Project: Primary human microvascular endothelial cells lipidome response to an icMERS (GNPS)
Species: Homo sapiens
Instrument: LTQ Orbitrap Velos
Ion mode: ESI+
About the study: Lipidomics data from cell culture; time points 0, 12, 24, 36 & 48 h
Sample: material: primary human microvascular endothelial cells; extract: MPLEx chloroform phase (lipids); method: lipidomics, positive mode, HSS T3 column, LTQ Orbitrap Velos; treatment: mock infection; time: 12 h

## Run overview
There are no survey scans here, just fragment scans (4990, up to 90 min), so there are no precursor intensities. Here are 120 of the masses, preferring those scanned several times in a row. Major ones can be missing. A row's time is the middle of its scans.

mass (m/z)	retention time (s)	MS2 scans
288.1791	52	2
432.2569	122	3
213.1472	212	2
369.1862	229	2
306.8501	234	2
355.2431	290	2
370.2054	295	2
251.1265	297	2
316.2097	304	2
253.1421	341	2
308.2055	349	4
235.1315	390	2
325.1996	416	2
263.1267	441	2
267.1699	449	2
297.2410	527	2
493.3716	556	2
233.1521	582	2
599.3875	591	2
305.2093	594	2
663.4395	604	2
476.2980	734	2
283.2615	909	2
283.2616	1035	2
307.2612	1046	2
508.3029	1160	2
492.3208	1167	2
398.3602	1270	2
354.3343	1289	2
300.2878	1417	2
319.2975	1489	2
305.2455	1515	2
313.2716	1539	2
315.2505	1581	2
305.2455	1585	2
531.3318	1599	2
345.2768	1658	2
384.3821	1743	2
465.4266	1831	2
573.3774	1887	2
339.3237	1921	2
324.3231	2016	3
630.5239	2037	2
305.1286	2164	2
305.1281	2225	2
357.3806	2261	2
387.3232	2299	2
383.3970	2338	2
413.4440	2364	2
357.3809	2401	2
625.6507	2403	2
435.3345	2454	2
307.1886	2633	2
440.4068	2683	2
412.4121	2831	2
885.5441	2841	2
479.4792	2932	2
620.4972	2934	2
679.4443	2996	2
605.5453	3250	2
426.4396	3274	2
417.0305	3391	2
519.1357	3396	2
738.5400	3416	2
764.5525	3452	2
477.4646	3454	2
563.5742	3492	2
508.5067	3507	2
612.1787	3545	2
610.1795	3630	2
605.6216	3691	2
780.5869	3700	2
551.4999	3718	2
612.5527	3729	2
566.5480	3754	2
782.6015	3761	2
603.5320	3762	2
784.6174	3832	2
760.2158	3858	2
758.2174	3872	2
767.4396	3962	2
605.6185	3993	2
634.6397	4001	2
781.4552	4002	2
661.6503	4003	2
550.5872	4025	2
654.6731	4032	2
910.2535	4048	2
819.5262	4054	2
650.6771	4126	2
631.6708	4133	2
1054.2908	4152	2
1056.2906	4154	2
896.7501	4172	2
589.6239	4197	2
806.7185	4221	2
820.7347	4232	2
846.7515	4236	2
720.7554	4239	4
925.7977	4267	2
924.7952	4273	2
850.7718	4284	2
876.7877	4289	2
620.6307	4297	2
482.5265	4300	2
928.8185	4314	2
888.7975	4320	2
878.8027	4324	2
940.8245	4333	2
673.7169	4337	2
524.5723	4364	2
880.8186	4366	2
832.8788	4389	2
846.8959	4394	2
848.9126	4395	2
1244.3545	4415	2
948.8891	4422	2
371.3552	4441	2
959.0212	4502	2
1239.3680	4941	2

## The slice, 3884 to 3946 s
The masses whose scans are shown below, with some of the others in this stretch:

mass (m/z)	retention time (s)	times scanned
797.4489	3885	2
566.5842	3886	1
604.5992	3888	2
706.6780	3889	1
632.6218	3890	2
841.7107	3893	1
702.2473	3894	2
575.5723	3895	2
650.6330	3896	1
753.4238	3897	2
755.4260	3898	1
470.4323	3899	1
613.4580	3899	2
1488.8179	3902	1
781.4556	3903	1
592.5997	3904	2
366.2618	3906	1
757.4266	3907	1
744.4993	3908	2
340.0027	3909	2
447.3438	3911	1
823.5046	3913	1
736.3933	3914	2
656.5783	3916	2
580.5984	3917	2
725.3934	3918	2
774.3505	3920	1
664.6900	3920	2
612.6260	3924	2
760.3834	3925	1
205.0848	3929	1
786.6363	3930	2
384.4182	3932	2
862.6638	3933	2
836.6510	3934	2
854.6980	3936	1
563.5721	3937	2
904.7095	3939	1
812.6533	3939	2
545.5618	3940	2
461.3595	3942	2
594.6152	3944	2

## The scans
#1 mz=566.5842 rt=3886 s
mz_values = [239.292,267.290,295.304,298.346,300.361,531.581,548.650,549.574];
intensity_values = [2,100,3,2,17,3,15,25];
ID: Best ion formula, uncertain: C37H76NO2+. Estimated probability 0.83.

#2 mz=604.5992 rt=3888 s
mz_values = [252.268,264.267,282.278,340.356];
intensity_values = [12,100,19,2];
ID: Lipid: Cer 18:1;O2/22:0 (C40H79NO3, [M+H-H2O]+).
Peaks: 252.268 C17H34N+; 264.267 C18H34N+; 282.278 C18H36NO+

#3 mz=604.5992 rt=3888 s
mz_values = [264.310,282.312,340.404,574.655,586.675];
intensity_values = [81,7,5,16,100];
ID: The ion is C40H78NO2+. A better scan would help confirm this. Some main peaks are unassigned, so the spectrum may be mixed.

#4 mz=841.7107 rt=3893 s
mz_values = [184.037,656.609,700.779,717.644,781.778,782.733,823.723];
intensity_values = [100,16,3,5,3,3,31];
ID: Probably SM 44:2;O2, C49H97N2O6P, as [M+H]+. A better scan would help confirm this. Estimated probability 0.84.
Peaks: 184.037 C4H11NO5P+; 656.609 C40H83NO3P+

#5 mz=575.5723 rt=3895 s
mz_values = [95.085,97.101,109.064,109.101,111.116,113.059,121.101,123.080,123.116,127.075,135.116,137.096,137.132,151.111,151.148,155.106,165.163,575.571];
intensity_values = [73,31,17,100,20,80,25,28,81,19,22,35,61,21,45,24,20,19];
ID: Best ion formula, uncertain: C39H75O2+. Estimated probability 0.56.
Peaks: 95.085 C7H11+; 97.101 C7H13+; 109.064 C7H9O+; 109.101 C8H13+; 111.116 C8H15+; 113.059 C6H9O2+; 121.101 C9H13+; 123.080 C8H11O+; 123.116 C9H15+; 127.075 C7H11O2+; 135.116 C10H15+; 137.096 C9H13O+; 137.132 C10H17+; 151.111 C10H15O+; 151.148 C11H19+; 155.106 C9H15O2+; 165.163 C12H21+; 575.571 precursor

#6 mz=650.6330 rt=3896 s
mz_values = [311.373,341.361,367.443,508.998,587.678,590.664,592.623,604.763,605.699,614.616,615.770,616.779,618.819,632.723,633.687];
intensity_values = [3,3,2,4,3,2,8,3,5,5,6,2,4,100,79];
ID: Reads as inorganic or metal-containing ion. Estimated probability 0.65.

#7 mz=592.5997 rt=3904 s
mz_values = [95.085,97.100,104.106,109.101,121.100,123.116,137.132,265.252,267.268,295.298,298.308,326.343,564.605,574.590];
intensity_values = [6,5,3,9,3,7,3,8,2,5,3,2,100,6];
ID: The ion is C39H78NO2+. Estimated probability 0.98.
Peaks: 95.085 C7H11+; 97.100 C7H13+; 109.101 C8H13+; 123.116 C9H15+; 265.252 C18H33O+; 295.298 C20H39O+; 564.605 C38H78NO+ (loss of CO); 574.590 C39H76NO+ (loss of H2O)

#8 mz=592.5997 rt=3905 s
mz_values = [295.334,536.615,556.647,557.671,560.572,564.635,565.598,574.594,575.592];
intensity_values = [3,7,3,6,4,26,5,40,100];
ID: The ion is C39H78NO2+. A better scan would help confirm this.

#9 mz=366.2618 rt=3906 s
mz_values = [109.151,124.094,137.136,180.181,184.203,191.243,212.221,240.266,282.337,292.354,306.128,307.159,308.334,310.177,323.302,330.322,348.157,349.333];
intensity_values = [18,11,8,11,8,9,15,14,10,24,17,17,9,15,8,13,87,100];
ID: Best ion formula, uncertain: C21H36NO4+.

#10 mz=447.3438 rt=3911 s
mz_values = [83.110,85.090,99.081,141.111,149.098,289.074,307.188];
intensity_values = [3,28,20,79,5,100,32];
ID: Best ion formula, uncertain: C28H47O4+. A better scan would help confirm this. Some main peaks are unassigned, so the spectrum may be mixed.

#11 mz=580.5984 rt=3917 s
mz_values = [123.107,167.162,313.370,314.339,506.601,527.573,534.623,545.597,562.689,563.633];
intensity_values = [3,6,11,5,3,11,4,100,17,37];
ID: Best ion formula, uncertain: C38H78NO2+. A better scan would help confirm this. Some main peaks are unassigned, so the spectrum may be mixed.

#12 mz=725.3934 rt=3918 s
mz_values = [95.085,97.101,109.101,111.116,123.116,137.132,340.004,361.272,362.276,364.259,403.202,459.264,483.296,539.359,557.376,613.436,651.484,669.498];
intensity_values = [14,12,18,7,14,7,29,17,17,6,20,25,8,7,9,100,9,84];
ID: Low-mass fragments fit 137.132 C10H17+, 123.116 C9H15+, 111.116 C8H15+, 109.101 C8H13+, 97.101 C7H13+, 95.085 C7H11+. No formula scored well. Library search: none.

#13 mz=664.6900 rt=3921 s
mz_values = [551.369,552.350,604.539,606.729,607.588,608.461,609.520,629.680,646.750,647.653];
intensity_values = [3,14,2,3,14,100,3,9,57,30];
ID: Reads as inorganic or metal-containing ion. Estimated probability 0.65.

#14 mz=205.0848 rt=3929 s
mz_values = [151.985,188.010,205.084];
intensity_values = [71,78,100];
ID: Best ion formula, uncertain: C12H13O3+. A better scan would help confirm this.

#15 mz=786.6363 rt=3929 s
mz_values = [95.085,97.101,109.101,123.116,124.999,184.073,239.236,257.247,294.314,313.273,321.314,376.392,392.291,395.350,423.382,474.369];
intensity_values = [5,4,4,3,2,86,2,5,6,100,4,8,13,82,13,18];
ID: The ion is C45H89NO7P+. Estimated probability 1.00. Class: Glycerophospholipids.
Peaks: 95.085 C7H11+; 109.101 C8H13+; 184.073 C5H15NO4P+; 257.247 C16H33O2+; 294.314 C20H40N+; 313.273 C19H37O3+; 376.392 C26H50N+; 392.291 C20H43NO4P+; 395.350 C25H47O3+; 423.382 C27H51O3+; 474.369 C26H53NO4P+

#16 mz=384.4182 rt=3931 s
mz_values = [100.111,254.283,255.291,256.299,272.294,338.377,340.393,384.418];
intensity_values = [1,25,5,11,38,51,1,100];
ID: The ion is C25H54NO+. Estimated probability 0.96.
Peaks: 254.283 C17H36N+; 256.299 C17H38N+; 272.294 C17H38NO+; 338.377 C23H48N+ (loss of C2H6O); 384.418 precursor

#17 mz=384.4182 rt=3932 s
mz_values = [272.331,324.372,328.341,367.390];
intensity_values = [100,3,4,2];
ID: The ion is C25H54NO+. A better scan would help confirm this.

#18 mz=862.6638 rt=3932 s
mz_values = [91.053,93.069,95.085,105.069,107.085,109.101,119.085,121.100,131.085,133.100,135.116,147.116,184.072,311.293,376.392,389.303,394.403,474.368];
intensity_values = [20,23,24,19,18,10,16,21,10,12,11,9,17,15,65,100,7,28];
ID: The ion is C51H93NO7P+. Estimated probability 0.95. Class: Glycerophospholipids.
Peaks: 91.053 C7H7+; 93.069 C7H9+; 95.085 C7H11+; 105.069 C8H9+; 107.085 C8H11+; 109.101 C8H13+; 119.085 C9H11+; 121.100 C9H13+; 131.085 C10H11+; 133.100 C10H13+; 135.116 C10H15+; 147.116 C11H15+; 184.072 C5H15NO4P+; 311.293 C20H39O2+; 376.392 C26H50N+; 389.303 C25H41O3+; 394.403 C26H52NO+; 474.368 C26H53NO4P+

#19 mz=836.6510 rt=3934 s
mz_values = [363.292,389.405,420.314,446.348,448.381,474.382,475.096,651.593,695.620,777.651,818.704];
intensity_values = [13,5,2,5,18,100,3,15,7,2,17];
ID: Best ion formula, uncertain: C49H91NO7P+. A better scan would help confirm this. Estimated probability 0.76.
Peaks: 363.292 C26H37N+•; 651.593 C44H77NO2+•

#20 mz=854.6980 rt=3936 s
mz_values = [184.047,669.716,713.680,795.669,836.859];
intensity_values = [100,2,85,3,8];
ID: Best ion formula, uncertain: C50H97NO7P+. A better scan would help confirm this.

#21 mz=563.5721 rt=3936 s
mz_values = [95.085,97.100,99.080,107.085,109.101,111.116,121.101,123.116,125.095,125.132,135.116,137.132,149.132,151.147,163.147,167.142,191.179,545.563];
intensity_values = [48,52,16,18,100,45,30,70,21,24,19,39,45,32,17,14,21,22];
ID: Ion C38H75O2+, likely [M+H]+ of C38H74O2; structure open. Estimated probability 0.94.
Peaks: 95.085 C7H11+; 97.100 C7H13+; 99.080 C6H11O+; 107.085 C8H11+; 109.101 C8H13+; 111.116 C8H15+; 121.101 C9H13+; 123.116 C9H15+; 125.095 C8H13O+; 125.132 C9H17+; 135.116 C10H15+; 137.132 C10H17+; 149.132 C11H17+; 151.147 C11H19+; 163.147 C12H19+; 167.142 C11H19O+; 191.179 C14H23+; 545.563 C38H73O+ (loss of H2O)

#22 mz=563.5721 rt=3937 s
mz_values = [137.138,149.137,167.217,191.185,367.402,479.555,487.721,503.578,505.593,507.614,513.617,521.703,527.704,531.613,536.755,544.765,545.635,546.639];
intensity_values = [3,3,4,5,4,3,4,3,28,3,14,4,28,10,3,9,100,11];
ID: Reads as inorganic or metal-containing ion. Estimated probability 0.65.

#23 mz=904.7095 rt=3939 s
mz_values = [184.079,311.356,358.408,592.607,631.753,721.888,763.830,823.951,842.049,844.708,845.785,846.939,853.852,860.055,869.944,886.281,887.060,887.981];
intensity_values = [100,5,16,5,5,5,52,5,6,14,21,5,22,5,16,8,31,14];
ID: Best ion formula, uncertain: C54H99NO7P+. A better scan would help confirm this. Some main peaks are unassigned, so the spectrum may be mixed.

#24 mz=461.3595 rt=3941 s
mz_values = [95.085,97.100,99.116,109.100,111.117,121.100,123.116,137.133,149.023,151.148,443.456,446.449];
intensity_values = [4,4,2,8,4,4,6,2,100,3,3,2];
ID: The ion is C29H49O4+. Estimated probability 0.98.
Peaks: 109.100 C8H13+; 121.100 C9H13+; 123.116 C9H15+; 149.023 C8H5O3+

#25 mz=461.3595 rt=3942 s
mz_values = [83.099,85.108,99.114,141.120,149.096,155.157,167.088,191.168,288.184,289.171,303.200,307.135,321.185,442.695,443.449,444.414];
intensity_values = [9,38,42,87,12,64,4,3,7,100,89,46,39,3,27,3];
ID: The ion is C29H49O4+. A better scan would help confirm this. Some main peaks are unassigned, so the spectrum may be mixed.

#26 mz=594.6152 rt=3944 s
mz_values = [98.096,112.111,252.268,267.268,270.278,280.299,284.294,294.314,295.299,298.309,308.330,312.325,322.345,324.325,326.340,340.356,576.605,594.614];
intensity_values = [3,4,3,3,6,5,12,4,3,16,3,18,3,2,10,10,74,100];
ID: Ion C39H80NO2+, likely [M+H]+ of C39H79NO2; structure open. Estimated probability 0.88.
Peaks: 98.096 C6H12N+; 112.111 C7H14N+; 267.268 C18H35O+; 270.278 C17H36NO+; 280.299 C19H38N+; 284.294 C18H38NO+; 294.314 C20H40N+; 295.299 C20H39O+; 298.309 C19H40NO+; 308.330 C21H42N+; 312.325 C20H42NO+; 326.340 C21H44NO+; 340.356 C22H46NO+; 576.605 C39H78NO+ (loss of H2O); 594.614 precursor

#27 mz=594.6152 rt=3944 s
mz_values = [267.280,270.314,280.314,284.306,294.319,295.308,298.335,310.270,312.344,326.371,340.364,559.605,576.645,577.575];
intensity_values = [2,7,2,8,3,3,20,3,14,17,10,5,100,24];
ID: The ion is C39H80NO2+. A better scan would help confirm this.

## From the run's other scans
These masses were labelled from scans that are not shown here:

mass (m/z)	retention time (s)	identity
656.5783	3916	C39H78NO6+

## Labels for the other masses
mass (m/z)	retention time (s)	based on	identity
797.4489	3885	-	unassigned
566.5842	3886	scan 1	tentatively C37H76NO2+
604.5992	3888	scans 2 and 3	Cer 18:1;O2/22:0, C40H79NO3 [M+H-H2O]+
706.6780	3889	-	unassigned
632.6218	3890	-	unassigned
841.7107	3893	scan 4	likely SM 44:2;O2, C49H97N2O6P [M+H]+
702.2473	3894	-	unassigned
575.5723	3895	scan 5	tentatively C39H75O2+
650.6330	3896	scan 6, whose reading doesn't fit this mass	unassigned
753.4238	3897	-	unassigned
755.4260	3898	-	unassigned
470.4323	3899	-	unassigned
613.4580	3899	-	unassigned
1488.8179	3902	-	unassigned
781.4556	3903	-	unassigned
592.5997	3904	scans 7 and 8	C39H78NO2+
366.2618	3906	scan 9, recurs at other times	tentatively C21H36NO4+ (perhaps background, or a peak's tail)
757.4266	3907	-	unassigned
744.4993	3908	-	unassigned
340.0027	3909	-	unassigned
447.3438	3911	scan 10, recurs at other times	tentatively C28H47O4+ (the spectrum may be mixed) (perhaps background, or a peak's tail)
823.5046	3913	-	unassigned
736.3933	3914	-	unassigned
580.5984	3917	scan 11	tentatively C38H78NO2+ (the spectrum may be mixed)
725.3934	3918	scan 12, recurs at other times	unassigned (perhaps background, or a peak's tail)
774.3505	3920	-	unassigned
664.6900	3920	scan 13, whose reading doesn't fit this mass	unassigned
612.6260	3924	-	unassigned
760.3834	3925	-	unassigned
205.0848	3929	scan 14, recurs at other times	tentatively C12H13O3+ (perhaps background, or a peak's tail)
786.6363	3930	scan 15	C45H89NO7P+
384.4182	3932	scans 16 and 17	C25H54NO+
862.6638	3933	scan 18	C51H93NO7P+
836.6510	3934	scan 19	tentatively C49H91NO7P+
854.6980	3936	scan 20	tentatively C50H97NO7P+
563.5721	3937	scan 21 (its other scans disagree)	probably C38H74O2 [M+H]+
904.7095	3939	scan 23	tentatively C54H99NO7P+ (the spectrum may be mixed)
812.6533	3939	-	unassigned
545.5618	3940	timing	probably [M+H-H2O]+ of the molecule that gives 563.5721 (C38H74O2)
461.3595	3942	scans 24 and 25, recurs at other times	C29H49O4+ (perhaps background, or a peak's tail)
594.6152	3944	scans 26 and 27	probably C39H79NO2 [M+H]+

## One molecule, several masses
- At 3937 s, 2 masses probably come from one molecule, C38H74O2: 563.5721 [M+H]+ and 545.5618 [M+H-H2O]+.